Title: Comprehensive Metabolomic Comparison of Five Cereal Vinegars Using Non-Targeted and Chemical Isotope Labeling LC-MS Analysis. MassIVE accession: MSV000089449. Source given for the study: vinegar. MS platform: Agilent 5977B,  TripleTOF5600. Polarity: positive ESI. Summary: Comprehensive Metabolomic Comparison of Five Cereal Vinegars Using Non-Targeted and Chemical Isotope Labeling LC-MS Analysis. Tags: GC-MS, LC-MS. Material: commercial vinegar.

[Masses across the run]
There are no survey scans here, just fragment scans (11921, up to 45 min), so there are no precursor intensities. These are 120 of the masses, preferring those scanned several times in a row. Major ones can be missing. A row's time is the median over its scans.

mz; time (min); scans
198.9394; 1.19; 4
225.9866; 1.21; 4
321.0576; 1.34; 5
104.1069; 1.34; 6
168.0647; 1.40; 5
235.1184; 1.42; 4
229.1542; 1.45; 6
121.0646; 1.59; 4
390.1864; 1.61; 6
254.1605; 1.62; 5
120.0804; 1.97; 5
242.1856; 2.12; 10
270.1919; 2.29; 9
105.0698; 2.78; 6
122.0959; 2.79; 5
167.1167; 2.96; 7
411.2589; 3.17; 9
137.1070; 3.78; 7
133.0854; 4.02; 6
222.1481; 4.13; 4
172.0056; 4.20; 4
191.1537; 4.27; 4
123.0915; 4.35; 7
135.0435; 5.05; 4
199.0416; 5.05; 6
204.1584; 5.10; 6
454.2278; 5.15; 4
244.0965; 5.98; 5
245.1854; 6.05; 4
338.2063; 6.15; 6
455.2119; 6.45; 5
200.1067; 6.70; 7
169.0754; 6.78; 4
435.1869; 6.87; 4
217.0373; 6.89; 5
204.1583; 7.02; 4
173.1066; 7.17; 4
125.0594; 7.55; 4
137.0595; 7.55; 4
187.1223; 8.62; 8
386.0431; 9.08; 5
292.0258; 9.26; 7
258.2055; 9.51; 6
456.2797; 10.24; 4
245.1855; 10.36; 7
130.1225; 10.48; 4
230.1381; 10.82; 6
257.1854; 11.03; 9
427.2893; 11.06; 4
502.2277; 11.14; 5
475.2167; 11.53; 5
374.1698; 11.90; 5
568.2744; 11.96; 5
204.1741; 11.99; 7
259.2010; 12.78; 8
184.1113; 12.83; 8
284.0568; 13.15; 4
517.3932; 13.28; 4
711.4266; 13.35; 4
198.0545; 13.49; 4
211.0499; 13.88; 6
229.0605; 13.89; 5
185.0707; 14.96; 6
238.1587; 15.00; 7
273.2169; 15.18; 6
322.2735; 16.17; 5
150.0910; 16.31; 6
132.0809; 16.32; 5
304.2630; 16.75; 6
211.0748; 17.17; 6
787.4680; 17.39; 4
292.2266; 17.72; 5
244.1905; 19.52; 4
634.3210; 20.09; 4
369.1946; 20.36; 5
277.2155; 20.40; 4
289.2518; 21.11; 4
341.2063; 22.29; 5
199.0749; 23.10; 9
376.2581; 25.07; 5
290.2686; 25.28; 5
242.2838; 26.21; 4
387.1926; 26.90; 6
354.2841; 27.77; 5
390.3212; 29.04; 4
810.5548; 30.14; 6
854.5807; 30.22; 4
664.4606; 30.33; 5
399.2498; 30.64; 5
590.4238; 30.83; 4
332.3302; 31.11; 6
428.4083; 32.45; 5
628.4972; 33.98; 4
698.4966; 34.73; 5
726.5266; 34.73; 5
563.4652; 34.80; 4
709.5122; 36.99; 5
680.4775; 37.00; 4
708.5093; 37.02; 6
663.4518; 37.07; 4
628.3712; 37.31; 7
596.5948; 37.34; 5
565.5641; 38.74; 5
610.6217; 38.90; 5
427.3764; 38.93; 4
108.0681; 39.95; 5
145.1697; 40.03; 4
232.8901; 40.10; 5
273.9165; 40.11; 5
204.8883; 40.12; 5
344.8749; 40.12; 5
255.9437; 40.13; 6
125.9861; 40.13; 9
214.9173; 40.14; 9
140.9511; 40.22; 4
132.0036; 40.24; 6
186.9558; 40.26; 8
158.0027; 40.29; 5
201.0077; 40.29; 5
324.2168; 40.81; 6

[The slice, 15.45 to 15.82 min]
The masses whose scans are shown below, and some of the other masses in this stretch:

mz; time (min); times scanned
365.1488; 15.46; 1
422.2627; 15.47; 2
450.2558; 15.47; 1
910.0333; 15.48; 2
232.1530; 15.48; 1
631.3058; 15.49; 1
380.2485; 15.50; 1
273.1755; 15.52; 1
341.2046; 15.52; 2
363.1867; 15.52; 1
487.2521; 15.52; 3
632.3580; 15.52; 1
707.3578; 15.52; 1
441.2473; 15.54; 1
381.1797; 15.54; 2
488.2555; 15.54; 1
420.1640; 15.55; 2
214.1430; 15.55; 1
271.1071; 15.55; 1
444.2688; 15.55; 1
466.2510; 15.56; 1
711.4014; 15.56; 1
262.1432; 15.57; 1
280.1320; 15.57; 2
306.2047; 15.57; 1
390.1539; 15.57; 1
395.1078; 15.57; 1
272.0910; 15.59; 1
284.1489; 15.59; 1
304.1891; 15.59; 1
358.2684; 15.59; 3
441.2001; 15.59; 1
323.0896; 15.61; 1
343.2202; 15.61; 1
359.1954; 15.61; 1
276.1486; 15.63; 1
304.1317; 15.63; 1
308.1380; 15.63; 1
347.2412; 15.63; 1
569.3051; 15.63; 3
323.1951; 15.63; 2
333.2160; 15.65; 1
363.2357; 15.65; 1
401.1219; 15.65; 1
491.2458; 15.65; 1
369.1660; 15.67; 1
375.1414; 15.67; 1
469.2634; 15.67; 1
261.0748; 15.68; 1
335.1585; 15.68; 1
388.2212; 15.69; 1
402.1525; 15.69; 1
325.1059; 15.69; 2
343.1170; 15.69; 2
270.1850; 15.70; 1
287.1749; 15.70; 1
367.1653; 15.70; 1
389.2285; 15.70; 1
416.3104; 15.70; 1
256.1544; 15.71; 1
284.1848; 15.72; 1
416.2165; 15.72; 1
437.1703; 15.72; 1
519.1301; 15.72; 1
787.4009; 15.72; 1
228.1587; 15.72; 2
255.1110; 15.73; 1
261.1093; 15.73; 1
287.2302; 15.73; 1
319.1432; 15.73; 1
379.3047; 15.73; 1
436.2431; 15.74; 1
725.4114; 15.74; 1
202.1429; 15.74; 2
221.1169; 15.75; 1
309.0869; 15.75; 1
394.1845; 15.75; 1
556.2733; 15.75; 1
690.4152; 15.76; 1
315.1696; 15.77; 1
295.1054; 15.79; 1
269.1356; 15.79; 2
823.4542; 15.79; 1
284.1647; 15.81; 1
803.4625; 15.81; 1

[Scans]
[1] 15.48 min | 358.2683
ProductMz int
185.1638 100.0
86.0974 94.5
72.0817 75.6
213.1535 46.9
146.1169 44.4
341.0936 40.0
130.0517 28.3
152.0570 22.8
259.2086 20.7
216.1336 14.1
Fragment formulas: 185.1638 C10H21N2O+, 86.0974 C5H12N+. Tentative composition C18H36N3O4+.

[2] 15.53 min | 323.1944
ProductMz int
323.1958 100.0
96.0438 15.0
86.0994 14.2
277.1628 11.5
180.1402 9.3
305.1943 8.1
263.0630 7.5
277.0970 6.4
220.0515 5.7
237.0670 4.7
Tentative composition C15H28N2NaO4+. The call may need more than this one scan.

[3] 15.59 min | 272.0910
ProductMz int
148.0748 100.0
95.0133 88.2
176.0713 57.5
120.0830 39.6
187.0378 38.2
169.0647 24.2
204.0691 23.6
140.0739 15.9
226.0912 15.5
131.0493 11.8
Peaks explained: 176.0713 C10H10NO2+, 148.0748 C9H10NO+, 95.0133 C5H3O2+. Ion formula C15H14NO4+; adduct and structure open.

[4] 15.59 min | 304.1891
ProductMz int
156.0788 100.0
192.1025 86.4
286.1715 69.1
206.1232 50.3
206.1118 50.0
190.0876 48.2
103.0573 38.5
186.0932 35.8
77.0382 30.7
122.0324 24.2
Tentative composition C18H26NO3+.

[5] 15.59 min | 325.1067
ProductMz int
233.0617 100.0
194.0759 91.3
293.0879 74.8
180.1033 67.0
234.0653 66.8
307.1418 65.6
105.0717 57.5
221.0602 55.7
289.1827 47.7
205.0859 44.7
Ion C19H17O5+, likely [M+H]+ of C19H16O5; structure open. Much of the strong signal is not assigned to this ion.

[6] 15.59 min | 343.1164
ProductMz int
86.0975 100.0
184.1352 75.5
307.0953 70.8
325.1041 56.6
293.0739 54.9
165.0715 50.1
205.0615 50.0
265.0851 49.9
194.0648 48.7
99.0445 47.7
Losses from the precursor: 2 H2O to 307.0953. Fragments with one fitting formula: 86.0975 C5H12N+.

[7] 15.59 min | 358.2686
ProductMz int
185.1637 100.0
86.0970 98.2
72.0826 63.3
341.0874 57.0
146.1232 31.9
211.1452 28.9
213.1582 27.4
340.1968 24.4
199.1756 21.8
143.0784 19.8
Ion formula C18H36N3O4+; adduct and structure open.

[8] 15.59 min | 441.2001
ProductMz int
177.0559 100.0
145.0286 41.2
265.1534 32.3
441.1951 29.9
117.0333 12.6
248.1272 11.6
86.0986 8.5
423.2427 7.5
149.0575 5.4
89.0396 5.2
Level 3: C24H28N2O6 | [M+H]+ | Diferuloyl putrescine or isomer | COc1cc(C=CC(=O)NCCCCNC(=O)C=Cc2ccc(O)c(OC)c2)ccc1O

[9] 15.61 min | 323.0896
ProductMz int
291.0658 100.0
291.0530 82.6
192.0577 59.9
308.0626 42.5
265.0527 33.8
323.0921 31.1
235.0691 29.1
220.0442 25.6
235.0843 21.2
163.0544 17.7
Losses from the precursor: CH4O to 291.0658.

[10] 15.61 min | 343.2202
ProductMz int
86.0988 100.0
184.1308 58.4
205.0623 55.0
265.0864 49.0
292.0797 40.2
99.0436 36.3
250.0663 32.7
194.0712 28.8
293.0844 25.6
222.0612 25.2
Tentative composition C17H31N2O5+. A better scan would help confirm this. Much of the strong signal is not assigned to this ion.

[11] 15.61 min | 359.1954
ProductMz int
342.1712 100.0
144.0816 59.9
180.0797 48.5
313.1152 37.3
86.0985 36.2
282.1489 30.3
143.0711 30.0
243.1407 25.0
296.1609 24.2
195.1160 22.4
Tentative composition C20H27N2O4+.

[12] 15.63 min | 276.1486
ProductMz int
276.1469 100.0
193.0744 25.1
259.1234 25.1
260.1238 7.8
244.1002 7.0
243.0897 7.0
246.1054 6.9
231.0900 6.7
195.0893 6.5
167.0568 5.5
Losses from the precursor: NH3 to 259.1234.

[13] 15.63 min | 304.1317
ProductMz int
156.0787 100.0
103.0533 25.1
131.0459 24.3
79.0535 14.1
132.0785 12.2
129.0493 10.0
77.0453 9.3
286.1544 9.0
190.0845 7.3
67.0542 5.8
Tentative formulas, best first: C12H22N3O4S+ 0.25. Fragments with one fitting formula: 67.0542 C5H7+.

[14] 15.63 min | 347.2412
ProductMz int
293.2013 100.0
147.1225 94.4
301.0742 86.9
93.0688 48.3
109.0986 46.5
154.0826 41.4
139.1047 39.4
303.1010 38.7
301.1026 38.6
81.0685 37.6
Tentative composition C18H35O6+. Much of the strong signal is not assigned to this ion.

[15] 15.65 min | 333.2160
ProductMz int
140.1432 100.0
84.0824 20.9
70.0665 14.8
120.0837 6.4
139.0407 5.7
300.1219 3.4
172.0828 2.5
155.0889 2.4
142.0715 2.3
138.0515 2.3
Tentative formulas, best first: C19H29N2O3+ 0.22. Fragments with one fitting formula: 140.1432 C9H18N+.

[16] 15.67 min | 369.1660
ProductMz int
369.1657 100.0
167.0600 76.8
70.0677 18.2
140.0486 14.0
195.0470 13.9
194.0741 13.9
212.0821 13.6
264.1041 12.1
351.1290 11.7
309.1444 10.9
Losses from the precursor: C2H4O2 to 309.1444.

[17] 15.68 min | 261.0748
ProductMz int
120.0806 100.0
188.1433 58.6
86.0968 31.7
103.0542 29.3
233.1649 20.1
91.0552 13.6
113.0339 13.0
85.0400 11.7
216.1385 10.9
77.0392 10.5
Fragments with one fitting formula: 113.0339 C4H5N2O2+, 103.0542 C8H7+, 91.0552 C7H7+, 86.0968 C5H12N+, 85.0400 C3H5N2O+.

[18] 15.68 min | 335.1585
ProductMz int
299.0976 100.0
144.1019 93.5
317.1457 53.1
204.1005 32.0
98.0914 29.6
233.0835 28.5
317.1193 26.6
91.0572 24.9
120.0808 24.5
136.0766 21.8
Fragments with one fitting formula: 136.0766 C8H10NO+, 120.0808 C8H10N+.

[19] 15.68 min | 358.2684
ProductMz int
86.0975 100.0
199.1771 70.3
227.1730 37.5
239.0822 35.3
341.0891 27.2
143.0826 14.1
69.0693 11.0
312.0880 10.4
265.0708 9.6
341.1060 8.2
Ion formula C18H36N3O4+; adduct and structure open. A better scan would help confirm this.

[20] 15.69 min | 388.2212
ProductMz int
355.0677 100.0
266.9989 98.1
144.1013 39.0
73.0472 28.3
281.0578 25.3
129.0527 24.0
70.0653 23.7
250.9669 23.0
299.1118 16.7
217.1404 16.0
Fragments with one fitting formula: 70.0653 C4H8N+.

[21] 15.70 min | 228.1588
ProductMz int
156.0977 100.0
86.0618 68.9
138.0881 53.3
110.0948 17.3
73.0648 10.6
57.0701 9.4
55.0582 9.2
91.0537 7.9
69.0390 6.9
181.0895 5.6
Assigned ions: 73.0648 C4H9O+, 57.0701 C4H9+. Ion formula C12H22NO3+; adduct and structure open. Much of the strong signal is not assigned to this ion.

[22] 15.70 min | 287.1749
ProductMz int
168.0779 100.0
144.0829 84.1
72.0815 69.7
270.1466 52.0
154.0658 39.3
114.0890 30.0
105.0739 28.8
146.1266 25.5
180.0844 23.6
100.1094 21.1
Fragment formulas: 154.0658 C11H8N+, 72.0815 C4H10N+. Ion C17H23N2O2+, likely [M+H]+ of C17H22N2O2; structure open. Much of the strong signal is not assigned to this ion.

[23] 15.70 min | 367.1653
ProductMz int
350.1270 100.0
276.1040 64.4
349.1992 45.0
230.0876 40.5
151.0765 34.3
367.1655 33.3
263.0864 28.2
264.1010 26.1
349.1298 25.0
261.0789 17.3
Losses from the precursor: C3H9NO2 to 276.1040. Fragments with one fitting formula: 151.0765 C9H11O2+.

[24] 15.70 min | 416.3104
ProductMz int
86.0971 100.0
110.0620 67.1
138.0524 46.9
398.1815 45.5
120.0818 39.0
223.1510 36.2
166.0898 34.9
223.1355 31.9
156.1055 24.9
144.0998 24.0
Fragments with one fitting formula: 120.0818 C8H10N+, 86.0971 C5H12N+.

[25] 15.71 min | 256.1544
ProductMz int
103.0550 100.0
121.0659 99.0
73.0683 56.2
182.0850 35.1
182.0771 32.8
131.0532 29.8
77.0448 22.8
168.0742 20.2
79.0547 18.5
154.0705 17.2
Peaks explained: 121.0659 C8H9O+, 103.0550 C8H7+. Tentative composition C13H22NO4+.

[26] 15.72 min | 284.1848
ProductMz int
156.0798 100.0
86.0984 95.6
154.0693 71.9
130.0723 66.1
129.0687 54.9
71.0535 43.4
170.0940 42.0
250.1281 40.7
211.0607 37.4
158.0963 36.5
Tentative composition C15H26NO4+. Much of the strong signal is not assigned to this ion.

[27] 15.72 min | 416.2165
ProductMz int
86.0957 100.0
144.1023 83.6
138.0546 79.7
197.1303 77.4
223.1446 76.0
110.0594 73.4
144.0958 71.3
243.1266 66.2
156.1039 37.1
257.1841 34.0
Fragments with one fitting formula: 86.0957 C5H12N+.

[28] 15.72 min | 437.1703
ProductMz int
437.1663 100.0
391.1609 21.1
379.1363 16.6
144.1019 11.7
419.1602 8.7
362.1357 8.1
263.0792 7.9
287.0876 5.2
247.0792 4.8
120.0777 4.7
Losses from the precursor: H2O to 419.1602.

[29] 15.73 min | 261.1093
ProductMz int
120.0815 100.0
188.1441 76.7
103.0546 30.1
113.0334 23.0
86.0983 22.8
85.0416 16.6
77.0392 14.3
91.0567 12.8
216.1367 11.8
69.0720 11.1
Fragments with one fitting formula: 103.0546 C8H7+, 77.0392 C6H5+.

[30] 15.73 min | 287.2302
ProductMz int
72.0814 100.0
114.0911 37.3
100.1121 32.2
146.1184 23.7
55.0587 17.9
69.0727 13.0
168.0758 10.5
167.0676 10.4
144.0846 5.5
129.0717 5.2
Tentative formulas, best first: C15H31N2O3+ 0.19. Fragments with one fitting formula: 72.0814 C4H10N+.

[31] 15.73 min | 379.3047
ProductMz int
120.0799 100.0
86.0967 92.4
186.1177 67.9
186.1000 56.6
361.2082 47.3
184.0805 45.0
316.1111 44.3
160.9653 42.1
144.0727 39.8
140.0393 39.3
Fragments with one fitting formula: 86.0967 C5H12N+.

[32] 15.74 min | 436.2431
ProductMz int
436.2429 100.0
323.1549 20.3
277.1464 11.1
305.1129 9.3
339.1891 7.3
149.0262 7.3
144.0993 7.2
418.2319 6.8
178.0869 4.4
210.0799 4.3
Unknown.

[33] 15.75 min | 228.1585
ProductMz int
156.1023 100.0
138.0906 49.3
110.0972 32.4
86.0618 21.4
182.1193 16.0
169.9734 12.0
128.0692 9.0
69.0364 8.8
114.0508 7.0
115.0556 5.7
Ion formula C12H22NO3+; adduct and structure open. A better scan would help confirm this.

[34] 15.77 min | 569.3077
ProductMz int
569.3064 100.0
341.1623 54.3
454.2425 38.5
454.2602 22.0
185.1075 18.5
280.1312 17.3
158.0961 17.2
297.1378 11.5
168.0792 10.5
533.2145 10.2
Fragments: 454.2425 C24H32N5O4+, 341.1623 C18H21N4O3+. Ion C29H41N6O6+, likely [M+H]+ of C29H40N6O6; structure open.

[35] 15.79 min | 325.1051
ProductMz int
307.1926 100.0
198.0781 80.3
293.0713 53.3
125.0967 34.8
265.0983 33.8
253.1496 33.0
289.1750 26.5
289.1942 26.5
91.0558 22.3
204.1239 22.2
Tentative composition C19H17O5+. This ion alone may not settle the call. Much of the strong signal is not assigned to this ion.

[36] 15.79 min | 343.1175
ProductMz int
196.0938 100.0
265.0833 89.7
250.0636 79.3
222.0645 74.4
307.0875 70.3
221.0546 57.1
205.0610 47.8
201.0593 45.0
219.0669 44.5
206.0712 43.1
Ion C19H19O6+, likely [M+H]+ of C19H18O6; structure open.

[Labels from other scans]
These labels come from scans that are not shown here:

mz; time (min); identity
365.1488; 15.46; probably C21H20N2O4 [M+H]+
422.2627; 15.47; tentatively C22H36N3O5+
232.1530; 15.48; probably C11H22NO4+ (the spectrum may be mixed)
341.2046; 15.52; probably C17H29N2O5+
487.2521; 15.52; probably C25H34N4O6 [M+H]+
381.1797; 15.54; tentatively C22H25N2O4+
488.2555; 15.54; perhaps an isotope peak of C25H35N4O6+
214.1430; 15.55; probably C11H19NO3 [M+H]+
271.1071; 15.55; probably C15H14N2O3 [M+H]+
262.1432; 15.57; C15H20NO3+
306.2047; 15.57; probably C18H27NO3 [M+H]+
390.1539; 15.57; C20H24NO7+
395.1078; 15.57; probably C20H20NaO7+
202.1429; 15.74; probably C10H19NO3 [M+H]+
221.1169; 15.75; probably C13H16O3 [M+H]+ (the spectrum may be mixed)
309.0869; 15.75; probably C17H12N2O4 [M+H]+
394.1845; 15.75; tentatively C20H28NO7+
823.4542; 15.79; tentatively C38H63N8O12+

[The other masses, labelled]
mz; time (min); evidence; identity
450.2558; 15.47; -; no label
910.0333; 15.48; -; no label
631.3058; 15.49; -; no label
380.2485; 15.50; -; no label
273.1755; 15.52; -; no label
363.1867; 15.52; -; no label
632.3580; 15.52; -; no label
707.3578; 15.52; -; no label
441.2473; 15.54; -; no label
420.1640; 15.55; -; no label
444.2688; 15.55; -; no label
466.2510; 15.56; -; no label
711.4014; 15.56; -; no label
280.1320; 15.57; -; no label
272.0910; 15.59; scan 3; C15H14NO4+
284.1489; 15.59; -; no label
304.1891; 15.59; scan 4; tentatively C18H26NO3+
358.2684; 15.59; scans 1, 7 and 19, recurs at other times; tentatively C18H36N3O4+ (perhaps background, or a peak's tail)
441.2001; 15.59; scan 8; tentatively Diferuloyl putrescine or an isomer, C24H28N2O6 [M+H]+
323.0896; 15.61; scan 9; no label
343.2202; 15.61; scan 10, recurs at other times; tentatively C17H31N2O5+ (the spectrum may be mixed) (perhaps background, or a peak's tail)
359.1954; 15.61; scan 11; tentatively C20H27N2O4+
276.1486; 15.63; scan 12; no label
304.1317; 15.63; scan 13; no label
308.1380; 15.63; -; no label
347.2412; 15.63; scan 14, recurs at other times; tentatively C18H35O6+ (the spectrum may be mixed) (perhaps background, or a peak's tail)
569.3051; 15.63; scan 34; probably C29H40N6O6 [M+H]+
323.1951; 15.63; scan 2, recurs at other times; tentatively C15H28N2NaO4+ (perhaps background, or a peak's tail)
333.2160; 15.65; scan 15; no label
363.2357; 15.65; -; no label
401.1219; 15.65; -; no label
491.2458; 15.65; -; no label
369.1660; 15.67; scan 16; no label
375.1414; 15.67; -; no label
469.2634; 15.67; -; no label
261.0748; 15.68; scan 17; no label
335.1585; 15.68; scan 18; no label
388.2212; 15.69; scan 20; no label
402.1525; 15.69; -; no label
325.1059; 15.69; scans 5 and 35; probably C19H16O5 [M+H]+ (the spectrum may be mixed)
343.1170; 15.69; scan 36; probably C19H18O6 [M+H]+
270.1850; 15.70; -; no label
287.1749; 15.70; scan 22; probably C17H22N2O2 [M+H]+ (the spectrum may be mixed)
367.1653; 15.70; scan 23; no label
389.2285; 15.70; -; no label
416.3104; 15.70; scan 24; no label
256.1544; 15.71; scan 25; tentatively C13H22NO4+
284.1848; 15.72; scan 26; tentatively C15H26NO4+ (the spectrum may be mixed)
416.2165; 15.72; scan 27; no label
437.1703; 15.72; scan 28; no label
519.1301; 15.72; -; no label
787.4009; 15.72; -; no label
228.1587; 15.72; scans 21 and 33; probably C12H22NO3+ (the spectrum may be mixed)
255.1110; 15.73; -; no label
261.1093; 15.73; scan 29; no label
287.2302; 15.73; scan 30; no label
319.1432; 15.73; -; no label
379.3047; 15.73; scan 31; no label
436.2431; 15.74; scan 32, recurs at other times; no label (perhaps background, or a peak's tail)
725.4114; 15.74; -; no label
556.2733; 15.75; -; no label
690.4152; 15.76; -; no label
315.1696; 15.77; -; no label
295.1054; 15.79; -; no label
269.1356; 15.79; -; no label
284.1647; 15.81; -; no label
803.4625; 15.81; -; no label